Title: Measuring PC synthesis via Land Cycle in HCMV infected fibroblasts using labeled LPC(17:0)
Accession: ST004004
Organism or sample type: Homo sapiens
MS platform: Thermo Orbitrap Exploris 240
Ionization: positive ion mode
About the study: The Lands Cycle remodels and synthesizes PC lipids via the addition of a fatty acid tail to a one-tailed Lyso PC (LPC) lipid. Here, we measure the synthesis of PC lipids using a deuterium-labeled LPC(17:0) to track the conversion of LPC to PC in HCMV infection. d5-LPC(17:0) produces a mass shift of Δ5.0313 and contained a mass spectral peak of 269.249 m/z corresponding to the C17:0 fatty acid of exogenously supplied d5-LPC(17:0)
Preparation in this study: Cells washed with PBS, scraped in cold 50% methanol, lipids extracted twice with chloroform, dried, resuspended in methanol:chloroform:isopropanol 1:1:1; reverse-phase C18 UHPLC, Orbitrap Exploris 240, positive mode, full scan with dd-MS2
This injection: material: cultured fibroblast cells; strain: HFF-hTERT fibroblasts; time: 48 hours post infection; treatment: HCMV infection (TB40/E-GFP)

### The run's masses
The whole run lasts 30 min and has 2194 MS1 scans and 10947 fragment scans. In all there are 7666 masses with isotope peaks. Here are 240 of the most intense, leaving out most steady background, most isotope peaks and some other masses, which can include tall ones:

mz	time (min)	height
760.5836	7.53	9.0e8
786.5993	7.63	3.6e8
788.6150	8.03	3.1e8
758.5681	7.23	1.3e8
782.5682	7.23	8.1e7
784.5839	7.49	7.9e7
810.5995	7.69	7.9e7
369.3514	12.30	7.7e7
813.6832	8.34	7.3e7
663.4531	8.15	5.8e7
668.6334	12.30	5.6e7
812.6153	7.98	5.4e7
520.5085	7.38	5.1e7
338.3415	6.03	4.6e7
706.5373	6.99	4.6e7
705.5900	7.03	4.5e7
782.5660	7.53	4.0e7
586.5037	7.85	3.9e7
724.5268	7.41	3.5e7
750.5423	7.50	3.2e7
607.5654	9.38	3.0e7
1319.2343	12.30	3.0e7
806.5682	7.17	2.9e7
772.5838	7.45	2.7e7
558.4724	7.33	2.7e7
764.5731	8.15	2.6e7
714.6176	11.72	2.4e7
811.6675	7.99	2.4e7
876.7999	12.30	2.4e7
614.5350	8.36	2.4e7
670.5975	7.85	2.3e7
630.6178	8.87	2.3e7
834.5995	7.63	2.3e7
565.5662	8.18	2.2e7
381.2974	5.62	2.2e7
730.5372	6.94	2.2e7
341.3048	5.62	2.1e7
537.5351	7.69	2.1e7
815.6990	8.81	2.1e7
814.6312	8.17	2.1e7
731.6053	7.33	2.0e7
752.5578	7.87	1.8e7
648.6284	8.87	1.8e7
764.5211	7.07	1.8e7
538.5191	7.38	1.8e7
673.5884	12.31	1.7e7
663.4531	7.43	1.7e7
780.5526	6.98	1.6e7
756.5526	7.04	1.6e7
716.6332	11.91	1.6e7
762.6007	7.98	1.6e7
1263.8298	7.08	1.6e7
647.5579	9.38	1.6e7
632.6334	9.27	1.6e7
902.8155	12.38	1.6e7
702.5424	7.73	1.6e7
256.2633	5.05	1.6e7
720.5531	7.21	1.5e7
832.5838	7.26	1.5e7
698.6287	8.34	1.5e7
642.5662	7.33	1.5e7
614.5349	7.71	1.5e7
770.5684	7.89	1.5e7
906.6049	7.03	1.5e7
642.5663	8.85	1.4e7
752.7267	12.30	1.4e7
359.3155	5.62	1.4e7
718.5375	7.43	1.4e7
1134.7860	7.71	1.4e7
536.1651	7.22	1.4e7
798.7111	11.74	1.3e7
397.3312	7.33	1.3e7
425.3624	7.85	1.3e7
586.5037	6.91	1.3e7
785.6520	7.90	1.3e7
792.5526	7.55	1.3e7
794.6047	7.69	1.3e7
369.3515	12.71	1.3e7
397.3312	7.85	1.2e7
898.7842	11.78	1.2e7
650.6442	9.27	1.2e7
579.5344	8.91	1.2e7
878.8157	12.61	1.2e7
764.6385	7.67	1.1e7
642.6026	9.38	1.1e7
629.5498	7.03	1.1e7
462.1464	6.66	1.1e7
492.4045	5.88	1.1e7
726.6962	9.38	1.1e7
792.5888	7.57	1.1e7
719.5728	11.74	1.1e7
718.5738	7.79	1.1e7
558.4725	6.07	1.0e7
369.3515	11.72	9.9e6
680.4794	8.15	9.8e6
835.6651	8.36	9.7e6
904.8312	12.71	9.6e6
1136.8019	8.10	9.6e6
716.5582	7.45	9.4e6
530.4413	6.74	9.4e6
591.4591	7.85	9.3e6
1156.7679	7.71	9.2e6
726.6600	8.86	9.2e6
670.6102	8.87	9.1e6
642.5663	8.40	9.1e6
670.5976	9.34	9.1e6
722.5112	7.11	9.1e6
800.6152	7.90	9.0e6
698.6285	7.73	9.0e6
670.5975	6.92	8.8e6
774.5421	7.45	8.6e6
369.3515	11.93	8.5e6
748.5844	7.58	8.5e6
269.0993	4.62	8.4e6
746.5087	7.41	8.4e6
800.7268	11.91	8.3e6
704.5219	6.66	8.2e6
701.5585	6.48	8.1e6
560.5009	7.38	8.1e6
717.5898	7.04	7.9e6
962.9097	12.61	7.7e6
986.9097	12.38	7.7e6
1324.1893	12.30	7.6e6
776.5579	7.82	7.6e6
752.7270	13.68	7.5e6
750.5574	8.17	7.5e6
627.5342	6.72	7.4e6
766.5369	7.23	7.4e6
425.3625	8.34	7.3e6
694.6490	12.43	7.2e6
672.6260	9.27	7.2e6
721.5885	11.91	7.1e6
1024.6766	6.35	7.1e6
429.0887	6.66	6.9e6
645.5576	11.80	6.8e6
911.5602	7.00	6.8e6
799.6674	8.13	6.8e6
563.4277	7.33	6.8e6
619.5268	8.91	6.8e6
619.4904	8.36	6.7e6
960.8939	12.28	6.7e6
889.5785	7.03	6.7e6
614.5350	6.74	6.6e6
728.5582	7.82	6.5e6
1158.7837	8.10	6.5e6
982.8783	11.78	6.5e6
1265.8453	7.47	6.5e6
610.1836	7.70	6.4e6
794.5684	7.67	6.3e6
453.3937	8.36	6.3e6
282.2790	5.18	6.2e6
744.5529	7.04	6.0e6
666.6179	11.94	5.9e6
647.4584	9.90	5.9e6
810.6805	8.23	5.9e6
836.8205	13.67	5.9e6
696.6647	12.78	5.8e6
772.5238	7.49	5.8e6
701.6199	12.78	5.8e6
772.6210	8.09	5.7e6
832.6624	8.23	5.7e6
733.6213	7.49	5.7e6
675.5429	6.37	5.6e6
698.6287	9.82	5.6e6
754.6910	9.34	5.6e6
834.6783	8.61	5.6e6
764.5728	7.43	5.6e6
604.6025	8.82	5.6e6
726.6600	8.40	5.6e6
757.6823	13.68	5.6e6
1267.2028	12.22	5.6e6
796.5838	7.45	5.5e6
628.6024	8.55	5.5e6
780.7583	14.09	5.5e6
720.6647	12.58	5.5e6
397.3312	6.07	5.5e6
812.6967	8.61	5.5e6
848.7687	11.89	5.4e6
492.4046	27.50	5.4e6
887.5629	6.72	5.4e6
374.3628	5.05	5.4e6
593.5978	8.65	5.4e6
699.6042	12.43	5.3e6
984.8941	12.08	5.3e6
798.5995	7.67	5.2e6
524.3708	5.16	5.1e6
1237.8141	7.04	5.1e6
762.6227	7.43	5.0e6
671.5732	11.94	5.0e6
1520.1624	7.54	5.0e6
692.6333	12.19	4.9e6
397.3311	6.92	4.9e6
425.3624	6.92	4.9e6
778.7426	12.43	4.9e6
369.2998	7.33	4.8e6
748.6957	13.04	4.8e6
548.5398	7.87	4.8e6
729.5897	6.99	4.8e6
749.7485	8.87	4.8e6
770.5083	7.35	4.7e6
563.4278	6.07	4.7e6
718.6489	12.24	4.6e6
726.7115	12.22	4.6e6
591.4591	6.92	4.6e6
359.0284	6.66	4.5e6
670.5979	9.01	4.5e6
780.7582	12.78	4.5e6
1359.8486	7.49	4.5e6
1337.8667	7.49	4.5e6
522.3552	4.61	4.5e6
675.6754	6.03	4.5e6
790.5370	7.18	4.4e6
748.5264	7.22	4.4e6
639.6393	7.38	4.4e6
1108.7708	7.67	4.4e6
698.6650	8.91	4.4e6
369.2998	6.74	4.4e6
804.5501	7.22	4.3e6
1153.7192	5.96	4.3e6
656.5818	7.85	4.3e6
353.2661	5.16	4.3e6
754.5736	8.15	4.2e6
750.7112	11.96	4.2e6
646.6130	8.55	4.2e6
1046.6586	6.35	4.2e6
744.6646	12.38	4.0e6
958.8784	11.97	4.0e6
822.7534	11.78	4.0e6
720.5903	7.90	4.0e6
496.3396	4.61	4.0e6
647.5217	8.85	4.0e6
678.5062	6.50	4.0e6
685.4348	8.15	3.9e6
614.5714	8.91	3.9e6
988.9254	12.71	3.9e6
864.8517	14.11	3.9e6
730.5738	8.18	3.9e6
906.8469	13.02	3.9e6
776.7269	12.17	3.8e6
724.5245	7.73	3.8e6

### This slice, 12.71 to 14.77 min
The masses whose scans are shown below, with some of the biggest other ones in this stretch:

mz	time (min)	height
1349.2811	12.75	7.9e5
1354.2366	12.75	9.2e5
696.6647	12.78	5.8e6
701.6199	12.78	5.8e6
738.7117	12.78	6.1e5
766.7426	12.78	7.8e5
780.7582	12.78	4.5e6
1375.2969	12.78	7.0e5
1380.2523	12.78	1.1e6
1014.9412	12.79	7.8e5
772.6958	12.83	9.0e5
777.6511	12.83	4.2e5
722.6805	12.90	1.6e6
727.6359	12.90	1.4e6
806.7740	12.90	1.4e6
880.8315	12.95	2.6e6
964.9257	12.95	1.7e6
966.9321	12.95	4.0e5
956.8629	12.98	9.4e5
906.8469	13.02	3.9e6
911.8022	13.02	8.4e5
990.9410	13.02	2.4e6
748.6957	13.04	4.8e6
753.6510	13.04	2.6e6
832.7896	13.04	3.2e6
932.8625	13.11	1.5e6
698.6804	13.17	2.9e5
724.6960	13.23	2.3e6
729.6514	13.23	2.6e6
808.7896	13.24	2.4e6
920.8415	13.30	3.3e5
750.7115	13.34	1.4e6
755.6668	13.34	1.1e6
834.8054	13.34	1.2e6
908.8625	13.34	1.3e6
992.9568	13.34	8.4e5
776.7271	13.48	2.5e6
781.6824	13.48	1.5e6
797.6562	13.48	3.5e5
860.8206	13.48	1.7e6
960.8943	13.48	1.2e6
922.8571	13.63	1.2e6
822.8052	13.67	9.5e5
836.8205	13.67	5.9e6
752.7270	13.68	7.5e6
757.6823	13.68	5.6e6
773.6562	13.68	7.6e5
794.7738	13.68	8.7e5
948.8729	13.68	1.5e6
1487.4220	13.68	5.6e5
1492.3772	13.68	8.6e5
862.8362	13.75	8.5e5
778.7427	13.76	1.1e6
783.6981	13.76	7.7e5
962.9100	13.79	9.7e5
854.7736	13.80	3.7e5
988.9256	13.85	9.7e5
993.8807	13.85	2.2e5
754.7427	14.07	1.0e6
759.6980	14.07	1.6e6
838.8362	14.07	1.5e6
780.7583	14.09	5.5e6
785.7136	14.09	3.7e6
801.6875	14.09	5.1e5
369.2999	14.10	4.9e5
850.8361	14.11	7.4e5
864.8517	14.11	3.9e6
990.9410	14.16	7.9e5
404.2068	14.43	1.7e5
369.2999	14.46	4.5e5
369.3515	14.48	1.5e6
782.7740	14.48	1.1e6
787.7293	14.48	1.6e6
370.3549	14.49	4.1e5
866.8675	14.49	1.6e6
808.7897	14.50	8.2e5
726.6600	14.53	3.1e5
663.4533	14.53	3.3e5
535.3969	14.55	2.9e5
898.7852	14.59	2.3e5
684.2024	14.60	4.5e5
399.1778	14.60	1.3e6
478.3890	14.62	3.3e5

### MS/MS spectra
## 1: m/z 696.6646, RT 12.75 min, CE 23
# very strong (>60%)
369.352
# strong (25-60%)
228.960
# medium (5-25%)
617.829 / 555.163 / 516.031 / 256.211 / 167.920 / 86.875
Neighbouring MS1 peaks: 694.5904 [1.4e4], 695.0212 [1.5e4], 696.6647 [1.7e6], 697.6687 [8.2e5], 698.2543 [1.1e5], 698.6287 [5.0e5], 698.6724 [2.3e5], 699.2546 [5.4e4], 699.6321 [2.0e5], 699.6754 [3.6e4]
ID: cholesteryl ester; CE 20:1; C47H82O2; [M+NH4]+.
Fragment ions:
369.352 C27H45+

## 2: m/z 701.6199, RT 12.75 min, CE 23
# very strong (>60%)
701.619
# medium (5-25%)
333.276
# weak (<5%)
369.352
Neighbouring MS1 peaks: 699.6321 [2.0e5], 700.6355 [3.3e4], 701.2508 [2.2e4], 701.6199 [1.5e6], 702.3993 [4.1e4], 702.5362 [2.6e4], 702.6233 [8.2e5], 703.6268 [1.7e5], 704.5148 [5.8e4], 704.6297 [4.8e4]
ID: Elutes with scan 1, and together they fit one molecule, C47H82O2, as [M+NH4]+ there and [M+Na]+ here. A weak lead: CE 20:1, C47H82O2, [M+Na]+. (p = 0.63).
Fragment ions:
701.619 C47H82NaO2+ (precursor)
369.352 C27H45+
333.276 C20H38NaO2+

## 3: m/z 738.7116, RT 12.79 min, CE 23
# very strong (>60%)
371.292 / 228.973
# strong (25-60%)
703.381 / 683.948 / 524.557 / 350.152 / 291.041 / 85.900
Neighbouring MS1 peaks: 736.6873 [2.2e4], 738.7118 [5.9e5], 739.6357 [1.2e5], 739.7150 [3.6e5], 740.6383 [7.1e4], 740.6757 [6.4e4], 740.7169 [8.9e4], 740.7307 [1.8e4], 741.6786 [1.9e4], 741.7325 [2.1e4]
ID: Best ion formula, uncertain: C50H92NO2+. A better scan would help confirm this. Much of the strong signal is not assigned to this ion.

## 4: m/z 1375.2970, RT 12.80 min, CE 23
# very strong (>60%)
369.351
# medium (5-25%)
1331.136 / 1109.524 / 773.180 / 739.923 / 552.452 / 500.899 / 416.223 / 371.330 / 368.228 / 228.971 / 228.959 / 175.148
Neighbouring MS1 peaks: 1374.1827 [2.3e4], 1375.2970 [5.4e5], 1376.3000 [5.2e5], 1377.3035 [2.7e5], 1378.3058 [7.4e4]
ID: Elutes with scan 1, and the two masses fit one molecule, C47H82O2, as [M+NH4]+ there and [2M+NH4]+ here. A weak lead: CE 20:1, C47H82O2, [2M+NH4]+. This ion alone may not settle the call. (p = 0.67).
Fragment ions:
371.330 C26H43O+
369.351 C27H45+
175.148 C13H19+

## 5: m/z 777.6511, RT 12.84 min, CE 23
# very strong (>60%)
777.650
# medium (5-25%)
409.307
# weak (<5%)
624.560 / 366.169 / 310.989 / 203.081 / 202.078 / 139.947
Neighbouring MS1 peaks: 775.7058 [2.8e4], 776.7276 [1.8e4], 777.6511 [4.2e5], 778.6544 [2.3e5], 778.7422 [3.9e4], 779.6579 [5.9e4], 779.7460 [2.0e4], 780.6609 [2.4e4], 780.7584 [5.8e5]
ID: A weak lead: CE 26:5, C53H86O2, [M+Na]+. This ion alone may not settle the call. (p = 0.69).
Fragment ions:
777.650 C53H86NaO2+ (precursor)
409.307 C26H42NaO2+
202.078 C16H10+•

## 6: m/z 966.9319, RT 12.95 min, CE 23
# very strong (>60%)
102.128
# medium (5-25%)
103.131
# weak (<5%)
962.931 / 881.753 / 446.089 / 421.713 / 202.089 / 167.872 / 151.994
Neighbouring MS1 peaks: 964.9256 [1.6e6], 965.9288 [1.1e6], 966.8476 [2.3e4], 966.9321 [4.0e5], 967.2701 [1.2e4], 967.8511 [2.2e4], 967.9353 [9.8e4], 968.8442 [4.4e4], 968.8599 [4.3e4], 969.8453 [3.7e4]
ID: Best ion formula, uncertain: C61H122NO6+. The selected precursor is its M+2 isotope peak. (p = 0.75)

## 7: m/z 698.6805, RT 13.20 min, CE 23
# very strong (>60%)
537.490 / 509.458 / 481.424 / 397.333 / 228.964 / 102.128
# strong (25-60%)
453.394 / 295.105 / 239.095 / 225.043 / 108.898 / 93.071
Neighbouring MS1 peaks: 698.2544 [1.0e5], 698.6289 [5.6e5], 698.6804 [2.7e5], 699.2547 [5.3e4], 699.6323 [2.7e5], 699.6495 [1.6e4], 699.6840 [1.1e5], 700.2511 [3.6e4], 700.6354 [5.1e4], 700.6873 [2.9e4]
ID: Best ion formula, uncertain: C47H88NO2+. Much of the strong signal is not assigned to this ion. The spectrum may be mixed.

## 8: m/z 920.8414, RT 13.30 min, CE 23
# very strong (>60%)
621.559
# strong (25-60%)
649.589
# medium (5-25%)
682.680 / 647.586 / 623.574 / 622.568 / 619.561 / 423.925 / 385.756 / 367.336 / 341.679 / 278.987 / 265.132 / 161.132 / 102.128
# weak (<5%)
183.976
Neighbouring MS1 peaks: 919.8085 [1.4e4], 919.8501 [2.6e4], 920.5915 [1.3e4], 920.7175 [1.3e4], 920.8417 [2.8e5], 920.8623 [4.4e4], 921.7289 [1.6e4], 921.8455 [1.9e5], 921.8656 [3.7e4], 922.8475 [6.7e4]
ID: Not annotated.

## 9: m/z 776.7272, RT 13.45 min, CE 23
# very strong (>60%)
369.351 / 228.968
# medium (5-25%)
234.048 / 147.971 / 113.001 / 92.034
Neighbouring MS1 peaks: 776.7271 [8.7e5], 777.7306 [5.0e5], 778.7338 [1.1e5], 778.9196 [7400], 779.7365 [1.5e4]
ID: A weak lead: CE 26:3, C53H90O2, [M+NH4]+.

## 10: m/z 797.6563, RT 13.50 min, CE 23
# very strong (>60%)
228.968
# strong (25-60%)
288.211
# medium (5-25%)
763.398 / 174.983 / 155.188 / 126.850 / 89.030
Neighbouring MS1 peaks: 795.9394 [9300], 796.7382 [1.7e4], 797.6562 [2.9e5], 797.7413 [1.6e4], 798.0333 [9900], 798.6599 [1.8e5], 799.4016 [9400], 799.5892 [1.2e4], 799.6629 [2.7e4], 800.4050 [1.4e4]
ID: Comes out with scan 9, and together they fit one molecule, C53H90O2, as [M+NH4]+ there and [M+K]+ here. The ion is then C53H90KO2+.

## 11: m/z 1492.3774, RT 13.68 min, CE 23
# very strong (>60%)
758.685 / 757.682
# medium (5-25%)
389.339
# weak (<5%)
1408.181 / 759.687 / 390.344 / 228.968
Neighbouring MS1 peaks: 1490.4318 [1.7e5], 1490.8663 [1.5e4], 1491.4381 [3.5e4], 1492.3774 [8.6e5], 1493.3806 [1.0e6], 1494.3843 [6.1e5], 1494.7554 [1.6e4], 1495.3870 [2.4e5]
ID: Best ion formula, uncertain: C102H180NaO4+. This ion alone may not settle the call. Much of the strong signal is not assigned to this ion.

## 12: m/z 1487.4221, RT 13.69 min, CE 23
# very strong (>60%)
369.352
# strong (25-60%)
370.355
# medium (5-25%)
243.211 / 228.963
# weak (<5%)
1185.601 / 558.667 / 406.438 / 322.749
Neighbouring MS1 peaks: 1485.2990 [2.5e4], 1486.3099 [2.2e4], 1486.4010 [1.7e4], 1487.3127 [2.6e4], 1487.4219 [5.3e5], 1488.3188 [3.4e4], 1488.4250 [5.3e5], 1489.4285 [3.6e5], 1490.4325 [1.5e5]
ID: A weak lead: CE 24:1, C51H90O2, [2M+NH4]+. This ion alone may not settle the call. (p = 0.69).
Fragment ions:
369.352 C27H45+
243.211 C18H27+

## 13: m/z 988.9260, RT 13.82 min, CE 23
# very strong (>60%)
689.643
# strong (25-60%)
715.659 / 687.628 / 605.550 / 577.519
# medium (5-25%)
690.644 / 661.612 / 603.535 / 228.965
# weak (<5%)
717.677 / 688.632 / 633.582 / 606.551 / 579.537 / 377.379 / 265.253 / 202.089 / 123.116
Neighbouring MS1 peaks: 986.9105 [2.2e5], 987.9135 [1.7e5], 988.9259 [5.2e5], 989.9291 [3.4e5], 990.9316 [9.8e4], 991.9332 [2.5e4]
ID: [M+NH4]+ of TG 60:2, C63H118O6 (rule-based lipid annotation). Sum composition; the individual chains are not resolved.
Fragment ions:
715.659 C47H87O4+
689.643 C45H85O4+
687.628 C45H83O4+
661.612 C43H81O4+
605.550 C39H73O4+
603.535 C39H71O4+
577.519 C37H69O4+

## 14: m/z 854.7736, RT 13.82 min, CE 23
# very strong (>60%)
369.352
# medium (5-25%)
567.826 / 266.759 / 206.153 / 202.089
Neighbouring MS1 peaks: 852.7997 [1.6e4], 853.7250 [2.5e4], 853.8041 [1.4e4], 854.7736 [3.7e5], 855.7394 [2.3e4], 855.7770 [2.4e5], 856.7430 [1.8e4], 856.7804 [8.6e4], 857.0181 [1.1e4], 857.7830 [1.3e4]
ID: A weak lead: CE 32:6, C59H96O2, [M+NH4]+. (p = 0.56).
Fragment ions:
369.352 C27H45+
206.153 C13H20NO+

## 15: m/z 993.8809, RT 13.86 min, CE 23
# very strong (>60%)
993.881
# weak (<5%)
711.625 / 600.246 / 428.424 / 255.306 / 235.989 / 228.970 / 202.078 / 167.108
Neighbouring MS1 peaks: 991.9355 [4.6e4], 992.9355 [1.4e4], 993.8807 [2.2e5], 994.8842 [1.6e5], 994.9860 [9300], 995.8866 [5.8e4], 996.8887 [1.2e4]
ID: Comes out with scan 13, and the two masses fit one molecule, C63H118O6, as [M+NH4]+ there and [M+Na]+ here. So this ion is probably C63H118NaO6+.

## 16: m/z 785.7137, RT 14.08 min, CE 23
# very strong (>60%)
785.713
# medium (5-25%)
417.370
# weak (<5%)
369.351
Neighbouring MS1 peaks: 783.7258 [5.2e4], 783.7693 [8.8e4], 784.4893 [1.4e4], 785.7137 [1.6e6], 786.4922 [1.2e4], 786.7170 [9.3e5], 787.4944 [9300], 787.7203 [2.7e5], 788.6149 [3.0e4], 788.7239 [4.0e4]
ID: Probably CE 26:1, C53H94O2, as [M+Na]+. (p = 0.74).
Fragment ions:
785.713 C53H94NaO2+ (precursor)
417.370 C26H50NaO2+
369.351 C27H45+

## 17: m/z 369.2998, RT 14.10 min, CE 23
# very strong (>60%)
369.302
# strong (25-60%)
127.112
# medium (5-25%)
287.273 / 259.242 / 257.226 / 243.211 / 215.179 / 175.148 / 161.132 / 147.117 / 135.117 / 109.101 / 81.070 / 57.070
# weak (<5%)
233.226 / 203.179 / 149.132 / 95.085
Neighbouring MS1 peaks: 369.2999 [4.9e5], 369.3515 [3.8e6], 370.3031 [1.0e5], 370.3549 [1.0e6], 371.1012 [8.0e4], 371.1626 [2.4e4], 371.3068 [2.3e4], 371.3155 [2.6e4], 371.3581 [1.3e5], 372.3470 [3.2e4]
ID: Best ion formula, uncertain: C22H41O4+. The spectrum may be mixed.
Fragment ions:
369.302 C22H41O4+ (precursor)
287.273 C21H35+
259.242 C19H31+
257.226 C19H29+
233.226 C17H29+
175.148 C13H19+
161.132 C12H17+
149.132 C11H17+
147.117 C11H15+
135.117 C10H15+
127.112 C8H15O+
109.101 C8H13+
95.085 C7H11+
81.070 C6H9+
57.070 C4H9+

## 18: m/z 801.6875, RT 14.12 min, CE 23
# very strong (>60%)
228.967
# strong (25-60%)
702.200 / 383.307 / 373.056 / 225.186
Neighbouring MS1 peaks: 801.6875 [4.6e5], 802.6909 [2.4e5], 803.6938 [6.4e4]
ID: Appears at about the same time as scan 16, and together they fit one molecule, C53H94O2, as [M+Na]+ there and [M+K]+ here. That would make the ion C53H94KO2+.

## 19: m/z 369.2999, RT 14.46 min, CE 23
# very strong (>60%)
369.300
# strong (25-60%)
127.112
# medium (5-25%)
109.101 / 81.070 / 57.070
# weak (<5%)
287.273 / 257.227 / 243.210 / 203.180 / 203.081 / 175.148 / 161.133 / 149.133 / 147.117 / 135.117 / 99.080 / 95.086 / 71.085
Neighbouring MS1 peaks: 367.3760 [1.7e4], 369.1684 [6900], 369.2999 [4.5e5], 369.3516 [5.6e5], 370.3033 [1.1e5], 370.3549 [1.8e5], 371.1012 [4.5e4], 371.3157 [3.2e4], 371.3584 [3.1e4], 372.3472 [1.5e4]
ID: Best ion formula, uncertain: C22H41O4+. The spectrum may be mixed.
Fragment ions:
369.300 C22H41O4+ (precursor)
287.273 C21H35+
257.227 C19H29+
175.148 C13H19+
161.133 C12H17+
149.133 C11H17+
147.117 C11H15+
135.117 C10H15+
127.112 C8H15O+
109.101 C8H13+
99.080 C6H11O+
95.086 C7H11+
81.070 C6H9+
71.085 C5H11+
57.070 C4H9+

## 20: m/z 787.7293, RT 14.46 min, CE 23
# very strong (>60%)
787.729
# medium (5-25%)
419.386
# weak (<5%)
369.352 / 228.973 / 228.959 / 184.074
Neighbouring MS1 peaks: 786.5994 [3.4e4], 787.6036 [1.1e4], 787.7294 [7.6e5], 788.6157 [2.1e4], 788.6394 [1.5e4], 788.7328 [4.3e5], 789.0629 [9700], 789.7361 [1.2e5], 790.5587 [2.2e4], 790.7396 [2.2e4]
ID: [M+Na]+ of C53H96O2; a weak lead is CCCCCCCCCCCCCCCCCCCCCCCCCC(=O)OC1CCC2(C)C(=CCC3C2CCC2(C)C(C(C)CCCC(C)C)CCC32)C1 or something close to it. (p = 0.61).
Fragment ions:
787.729 C53H96NaO2+ (precursor)
419.386 C26H52NaO2+
369.352 C27H45+

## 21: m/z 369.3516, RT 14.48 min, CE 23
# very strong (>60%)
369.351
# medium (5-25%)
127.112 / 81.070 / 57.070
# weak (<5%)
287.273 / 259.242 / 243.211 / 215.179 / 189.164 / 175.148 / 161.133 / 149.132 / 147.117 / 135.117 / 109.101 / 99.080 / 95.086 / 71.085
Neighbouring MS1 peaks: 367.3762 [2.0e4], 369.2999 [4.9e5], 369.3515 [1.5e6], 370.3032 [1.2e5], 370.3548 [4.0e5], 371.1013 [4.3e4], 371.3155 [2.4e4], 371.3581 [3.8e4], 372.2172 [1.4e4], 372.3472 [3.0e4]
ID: Ion formula C27H45+; adduct and structure open. (p = 1.00).
Fragment ions:
369.351 C27H45+ (precursor)
287.273 C21H35+ loss of C6H10
259.242 C19H31+
243.211 C18H27+
215.179 C16H23+
189.164 C14H21+
175.148 C13H19+
161.133 C12H17+
149.132 C11H17+
147.117 C11H15+
135.117 C10H15+
109.101 C8H13+
95.086 C7H11+
81.070 C6H9+
71.085 C5H11+
57.070 C4H9+

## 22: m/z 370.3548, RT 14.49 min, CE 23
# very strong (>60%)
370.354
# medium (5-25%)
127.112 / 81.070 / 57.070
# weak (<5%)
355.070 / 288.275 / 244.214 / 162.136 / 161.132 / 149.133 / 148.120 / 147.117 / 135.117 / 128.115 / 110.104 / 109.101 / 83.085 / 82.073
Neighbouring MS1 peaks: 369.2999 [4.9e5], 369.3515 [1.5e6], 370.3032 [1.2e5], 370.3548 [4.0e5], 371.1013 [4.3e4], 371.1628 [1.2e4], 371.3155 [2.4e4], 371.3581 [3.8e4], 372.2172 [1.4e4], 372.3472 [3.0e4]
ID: Ion formula C27H45+; adduct and structure open. The selected precursor is its M+1 isotope peak.

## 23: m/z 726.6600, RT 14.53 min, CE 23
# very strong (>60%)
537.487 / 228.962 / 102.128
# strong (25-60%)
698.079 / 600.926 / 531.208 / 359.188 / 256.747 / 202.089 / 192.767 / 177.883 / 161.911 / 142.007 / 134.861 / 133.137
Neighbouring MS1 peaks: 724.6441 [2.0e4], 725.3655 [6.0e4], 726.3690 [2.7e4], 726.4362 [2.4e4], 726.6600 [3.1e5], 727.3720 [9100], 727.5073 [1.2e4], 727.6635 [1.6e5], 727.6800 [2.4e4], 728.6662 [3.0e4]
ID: Best ion formula, uncertain: C44H88NO6+.

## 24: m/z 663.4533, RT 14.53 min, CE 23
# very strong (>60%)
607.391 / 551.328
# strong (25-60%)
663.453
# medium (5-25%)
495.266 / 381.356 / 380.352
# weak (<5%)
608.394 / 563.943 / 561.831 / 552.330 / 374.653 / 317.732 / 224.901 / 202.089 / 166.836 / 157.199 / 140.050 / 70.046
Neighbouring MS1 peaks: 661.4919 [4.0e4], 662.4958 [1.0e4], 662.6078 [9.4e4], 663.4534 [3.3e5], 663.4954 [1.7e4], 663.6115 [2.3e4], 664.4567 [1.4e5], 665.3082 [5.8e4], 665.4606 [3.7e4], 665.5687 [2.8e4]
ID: [M+H]+ of C42H63O4P, probably Tris(2,4-di-tert-butylphenyl)phosphate, CC(C)(C)c1ccc(OP(=O)(Oc2ccc(C(C)(C)C)cc2C(C)(C)C)Oc2ccc(C(C)(C)C)cc2C(C)(C)C)c(C(C)(C)C)c1. (p = 0.78). Likely class: Organic phosphoric acids and derivatives.
Structure candidates for C42H63O4P [M+H]+, most likely first:
Tris(2,4-di-tert-butylphenyl)phosphate, CC(C)(C)c1ccc(OP(=O)(Oc2ccc(C(C)(C)C)cc2C(C)(C)C)Oc2ccc(C(C)(C)C)cc2C(C)(C)C)c(C(C)(C)C)c1: 0.78
something else: 0.22
Fragment ions:
663.453 C42H64O4P+ (precursor)
607.391 C38H56O4P+ loss of C4H8
551.328 C34H48O4P+
495.266 C30H40O4P+

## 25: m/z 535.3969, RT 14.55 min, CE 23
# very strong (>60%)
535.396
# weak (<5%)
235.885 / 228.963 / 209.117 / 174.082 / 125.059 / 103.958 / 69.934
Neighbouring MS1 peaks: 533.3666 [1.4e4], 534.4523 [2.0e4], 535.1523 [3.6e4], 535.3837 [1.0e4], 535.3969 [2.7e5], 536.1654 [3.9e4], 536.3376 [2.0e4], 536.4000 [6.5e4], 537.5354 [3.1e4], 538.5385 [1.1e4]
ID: Best ion formula, uncertain: C30H56NaO6+. This ion alone may not settle the call.

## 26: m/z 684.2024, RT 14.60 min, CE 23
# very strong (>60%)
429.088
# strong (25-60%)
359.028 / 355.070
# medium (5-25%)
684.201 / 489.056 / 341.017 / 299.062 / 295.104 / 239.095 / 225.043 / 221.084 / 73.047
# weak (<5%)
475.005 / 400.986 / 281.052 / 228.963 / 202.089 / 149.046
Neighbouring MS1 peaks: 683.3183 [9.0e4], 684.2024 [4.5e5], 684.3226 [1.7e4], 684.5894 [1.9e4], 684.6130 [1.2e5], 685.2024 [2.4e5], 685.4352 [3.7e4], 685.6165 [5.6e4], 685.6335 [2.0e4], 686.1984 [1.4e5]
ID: Likely siloxane background ion. (p = 0.95)

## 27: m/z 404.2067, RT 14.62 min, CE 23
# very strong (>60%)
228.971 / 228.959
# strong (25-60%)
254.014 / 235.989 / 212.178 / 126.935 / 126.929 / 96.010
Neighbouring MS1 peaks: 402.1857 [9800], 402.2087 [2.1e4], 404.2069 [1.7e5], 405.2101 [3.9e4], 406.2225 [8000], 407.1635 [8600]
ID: Best ion formula, uncertain: C22H30NO6+. A better scan would help confirm this. Much of the strong signal is not assigned to this ion.

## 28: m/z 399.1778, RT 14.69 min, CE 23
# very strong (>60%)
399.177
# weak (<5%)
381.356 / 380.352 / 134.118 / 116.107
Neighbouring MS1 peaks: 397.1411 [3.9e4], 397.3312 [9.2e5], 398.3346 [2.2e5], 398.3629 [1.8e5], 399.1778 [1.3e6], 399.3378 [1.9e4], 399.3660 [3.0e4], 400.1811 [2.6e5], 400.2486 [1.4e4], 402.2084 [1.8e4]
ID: Best ion formula, uncertain: C21H28NaO6+. This ion alone may not settle the call.

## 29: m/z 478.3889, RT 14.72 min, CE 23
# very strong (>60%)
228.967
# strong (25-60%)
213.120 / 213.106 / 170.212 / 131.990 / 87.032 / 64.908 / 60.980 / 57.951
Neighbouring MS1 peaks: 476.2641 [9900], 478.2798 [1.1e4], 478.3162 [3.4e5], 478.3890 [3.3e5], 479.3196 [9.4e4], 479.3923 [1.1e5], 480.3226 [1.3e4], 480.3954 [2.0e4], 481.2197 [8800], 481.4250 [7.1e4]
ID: Best ion formula, uncertain: C29H52NO4+. Much of the strong signal is not assigned to this ion. The spectrum may be mixed.

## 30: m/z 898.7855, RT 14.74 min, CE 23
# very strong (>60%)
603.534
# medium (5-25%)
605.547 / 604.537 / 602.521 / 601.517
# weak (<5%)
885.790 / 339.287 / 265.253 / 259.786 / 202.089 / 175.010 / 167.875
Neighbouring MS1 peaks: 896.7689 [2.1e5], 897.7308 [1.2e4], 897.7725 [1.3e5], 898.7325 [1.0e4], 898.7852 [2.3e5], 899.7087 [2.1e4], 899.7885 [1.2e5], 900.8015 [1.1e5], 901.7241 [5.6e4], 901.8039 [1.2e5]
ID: Likely formula C57H100O6 ([M+NH4]+, ion C57H104NO6+). (p = 0.91). Likely class: Glycerolipids. A better scan would help confirm this.
Fragment ions:
603.534 C39H71O4+
601.517 C39H69O4+

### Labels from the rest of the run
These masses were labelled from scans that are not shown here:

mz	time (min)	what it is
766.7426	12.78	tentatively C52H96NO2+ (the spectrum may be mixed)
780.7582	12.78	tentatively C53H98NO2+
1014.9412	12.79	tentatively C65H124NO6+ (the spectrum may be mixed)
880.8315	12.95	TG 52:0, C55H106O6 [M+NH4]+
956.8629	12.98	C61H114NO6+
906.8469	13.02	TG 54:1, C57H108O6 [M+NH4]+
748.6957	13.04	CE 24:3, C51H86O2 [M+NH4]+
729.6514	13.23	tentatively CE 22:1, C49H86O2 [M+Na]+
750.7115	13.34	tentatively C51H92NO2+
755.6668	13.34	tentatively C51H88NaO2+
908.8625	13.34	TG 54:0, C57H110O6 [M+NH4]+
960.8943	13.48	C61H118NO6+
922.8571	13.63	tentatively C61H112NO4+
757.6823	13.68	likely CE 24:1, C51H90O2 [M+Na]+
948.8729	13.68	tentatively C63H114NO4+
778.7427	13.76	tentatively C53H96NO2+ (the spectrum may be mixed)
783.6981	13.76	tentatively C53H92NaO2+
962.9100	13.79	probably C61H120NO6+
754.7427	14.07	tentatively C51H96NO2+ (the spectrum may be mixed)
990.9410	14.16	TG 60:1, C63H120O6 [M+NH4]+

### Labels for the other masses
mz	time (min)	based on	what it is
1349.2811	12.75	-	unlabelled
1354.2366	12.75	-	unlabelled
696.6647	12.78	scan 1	CE 20:1, C47H82O2 [M+NH4]+
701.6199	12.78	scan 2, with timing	probably [M+Na]+ of the molecule that gives 696.6647 (CE 20:1)
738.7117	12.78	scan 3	tentatively C50H92NO2+ (the spectrum may be mixed)
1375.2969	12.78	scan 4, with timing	probably [2M+NH4]+ of the molecule that gives 696.6647 (CE 20:1)
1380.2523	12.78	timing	probably [2M+Na]+ of the molecule that gives 696.6647 (CE 20:1)
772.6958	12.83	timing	probably [M+NH4]+ of the molecule that gives 777.6511 (tentatively CE 26:5)
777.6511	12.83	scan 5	tentatively CE 26:5, C53H86O2 [M+Na]+
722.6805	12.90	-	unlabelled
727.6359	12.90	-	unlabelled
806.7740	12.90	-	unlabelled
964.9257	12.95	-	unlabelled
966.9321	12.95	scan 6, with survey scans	probably an isotope peak of 964.9257
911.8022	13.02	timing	probably [M+Na]+ of the molecule that gives 906.8469 (TG 54:1)
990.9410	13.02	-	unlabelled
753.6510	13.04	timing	probably [M+Na]+ of the molecule that gives 748.6957 (CE 24:3)
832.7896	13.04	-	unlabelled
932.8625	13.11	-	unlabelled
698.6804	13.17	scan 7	tentatively C47H88NO2+ (the spectrum may be mixed)
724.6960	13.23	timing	probably [M+NH4]+ of the molecule that gives 729.6514 (tentatively CE 22:1)
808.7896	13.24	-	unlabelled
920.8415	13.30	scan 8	unlabelled
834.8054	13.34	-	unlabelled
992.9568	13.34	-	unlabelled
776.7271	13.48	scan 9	tentatively CE 26:3, C53H90O2 [M+NH4]+
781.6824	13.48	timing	probably [M+Na]+ of the molecule that gives 776.7271 (tentatively CE 26:3)
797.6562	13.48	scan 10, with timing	probably [M+K]+ of the molecule that gives 776.7271 (tentatively CE 26:3)
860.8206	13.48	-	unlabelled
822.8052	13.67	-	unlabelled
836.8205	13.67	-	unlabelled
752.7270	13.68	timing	probably [M+NH4]+ of the molecule that gives 757.6823 (likely CE 24:1)
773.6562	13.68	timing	probably [M+K]+ of the molecule that gives 757.6823 (likely CE 24:1)
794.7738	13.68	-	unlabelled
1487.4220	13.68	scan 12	tentatively CE 24:1, C51H90O2 [2M+NH4]+
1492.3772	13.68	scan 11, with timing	probably [2M+Na]+ of the molecule that gives 757.6823 (likely CE 24:1)
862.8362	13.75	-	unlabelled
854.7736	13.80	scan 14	tentatively CE 32:6, C59H96O2 [M+NH4]+
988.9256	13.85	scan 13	TG 60:2, C63H118O6 [M+NH4]+
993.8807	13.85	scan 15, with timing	probably [M+Na]+ of the molecule that gives 988.9256 (TG 60:2)
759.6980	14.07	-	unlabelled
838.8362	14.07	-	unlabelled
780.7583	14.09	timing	probably [M+NH4]+ of the molecule that gives 785.7136 (likely CE 26:1)
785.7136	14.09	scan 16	likely CE 26:1, C53H94O2 [M+Na]+
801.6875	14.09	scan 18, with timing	probably [M+K]+ of the molecule that gives 785.7136 (likely CE 26:1)
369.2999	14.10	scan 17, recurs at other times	tentatively C22H41O4+ (the spectrum may be mixed) (perhaps background, or a peak's tail)
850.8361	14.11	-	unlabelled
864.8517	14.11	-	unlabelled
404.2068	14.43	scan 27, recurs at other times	tentatively C22H30NO6+ (the spectrum may be mixed) (perhaps background, or a peak's tail)
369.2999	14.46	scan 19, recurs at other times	tentatively C22H41O4+ (the spectrum may be mixed) (perhaps background, or a peak's tail)
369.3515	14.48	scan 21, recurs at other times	C27H45+ (perhaps background, or a peak's tail)
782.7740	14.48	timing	probably [M+NH4]+ of the molecule that gives 787.7293 (C53H96O2)
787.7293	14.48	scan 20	tentatively CCCCCCCCCCCCCCCCCCCCCCCCCC(=O)OC1CCC2(C)C(=CCC3C2CCC2(C)C(C(C)CCCC(C)C)CCC32)C1 or an isomer, C53H96O2 [M+Na]+
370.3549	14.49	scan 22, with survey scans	probably an isotope peak of 369.3515
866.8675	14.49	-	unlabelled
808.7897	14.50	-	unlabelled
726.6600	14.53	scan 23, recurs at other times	tentatively C44H88NO6+ (perhaps background, or a peak's tail)
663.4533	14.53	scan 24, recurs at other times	likely Tris(2,4-di-tert-butylphenyl)phosphate, C42H63O4P [M+H]+, usually a lab contaminant (perhaps background, or a peak's tail)
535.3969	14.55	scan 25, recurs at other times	tentatively C30H56NaO6+ (perhaps background, or a peak's tail)
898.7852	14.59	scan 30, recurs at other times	probably C57H100O6 [M+NH4]+ (perhaps background, or a peak's tail)
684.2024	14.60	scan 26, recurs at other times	probably a siloxane background ion (perhaps background, or a peak's tail)
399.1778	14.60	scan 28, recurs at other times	tentatively C21H28NaO6+ (perhaps background, or a peak's tail)
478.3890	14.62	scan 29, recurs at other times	tentatively C29H52NO4+ (the spectrum may be mixed) (perhaps background, or a peak's tail)

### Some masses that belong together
- At 12.78 min, 4 masses probably come from one molecule, CE 20:1 (C47H82O2): 696.6647 [M+NH4]+, 701.6199 [M+Na]+, 1380.2523 [2M+Na]+ and 1375.2969 [2M+NH4]+.
- At 12.83 min, 2 masses probably come from one molecule, tentatively CE 26:5 (C53H86O2): 777.6511 [M+Na]+ and 772.6958 [M+NH4]+.
- At 13.02 min, 2 masses probably come from one molecule, TG 54:1 (C57H108O6): 906.8469 [M+NH4]+ and 911.8022 [M+Na]+.
- At 13.04 min, 2 masses probably come from one molecule, CE 24:3 (C51H86O2): 748.6957 [M+NH4]+ and 753.6510 [M+Na]+.
- At 13.23 min, 2 masses probably come from one molecule, tentatively CE 22:1 (C49H86O2): 729.6514 [M+Na]+ and 724.6960 [M+NH4]+.
- At 13.48 min, 3 masses probably come from one molecule, tentatively CE 26:3 (C53H90O2): 776.7271 [M+NH4]+, 781.6824 [M+Na]+ and 797.6562 [M+K]+.
- At 13.68 min, 4 masses probably come from one molecule, likely CE 24:1 (C51H90O2): 757.6823 [M+Na]+, 752.7270 [M+NH4]+, 773.6562 [M+K]+ and 1492.3772 [2M+Na]+.
- At 13.85 min, 2 masses probably come from one molecule, TG 60:2 (C63H118O6): 988.9256 [M+NH4]+ and 993.8807 [M+Na]+.
- At 14.09 min, 3 masses probably come from one molecule, likely CE 26:1 (C53H94O2): 785.7136 [M+Na]+, 780.7583 [M+NH4]+ and 801.6875 [M+K]+.
- At 14.48 min, 2 masses probably come from one molecule, tentatively CCCCCCCCCCCCCCCCCCCCCCCCCC(=O)OC1CCC2(C)C(=CCC3C2CCC2(C)C(C(C)CCCC(C)C)CCC32)C1 or an isomer (C53H96O2): 787.7293 [M+Na]+ and 782.7740 [M+NH4]+.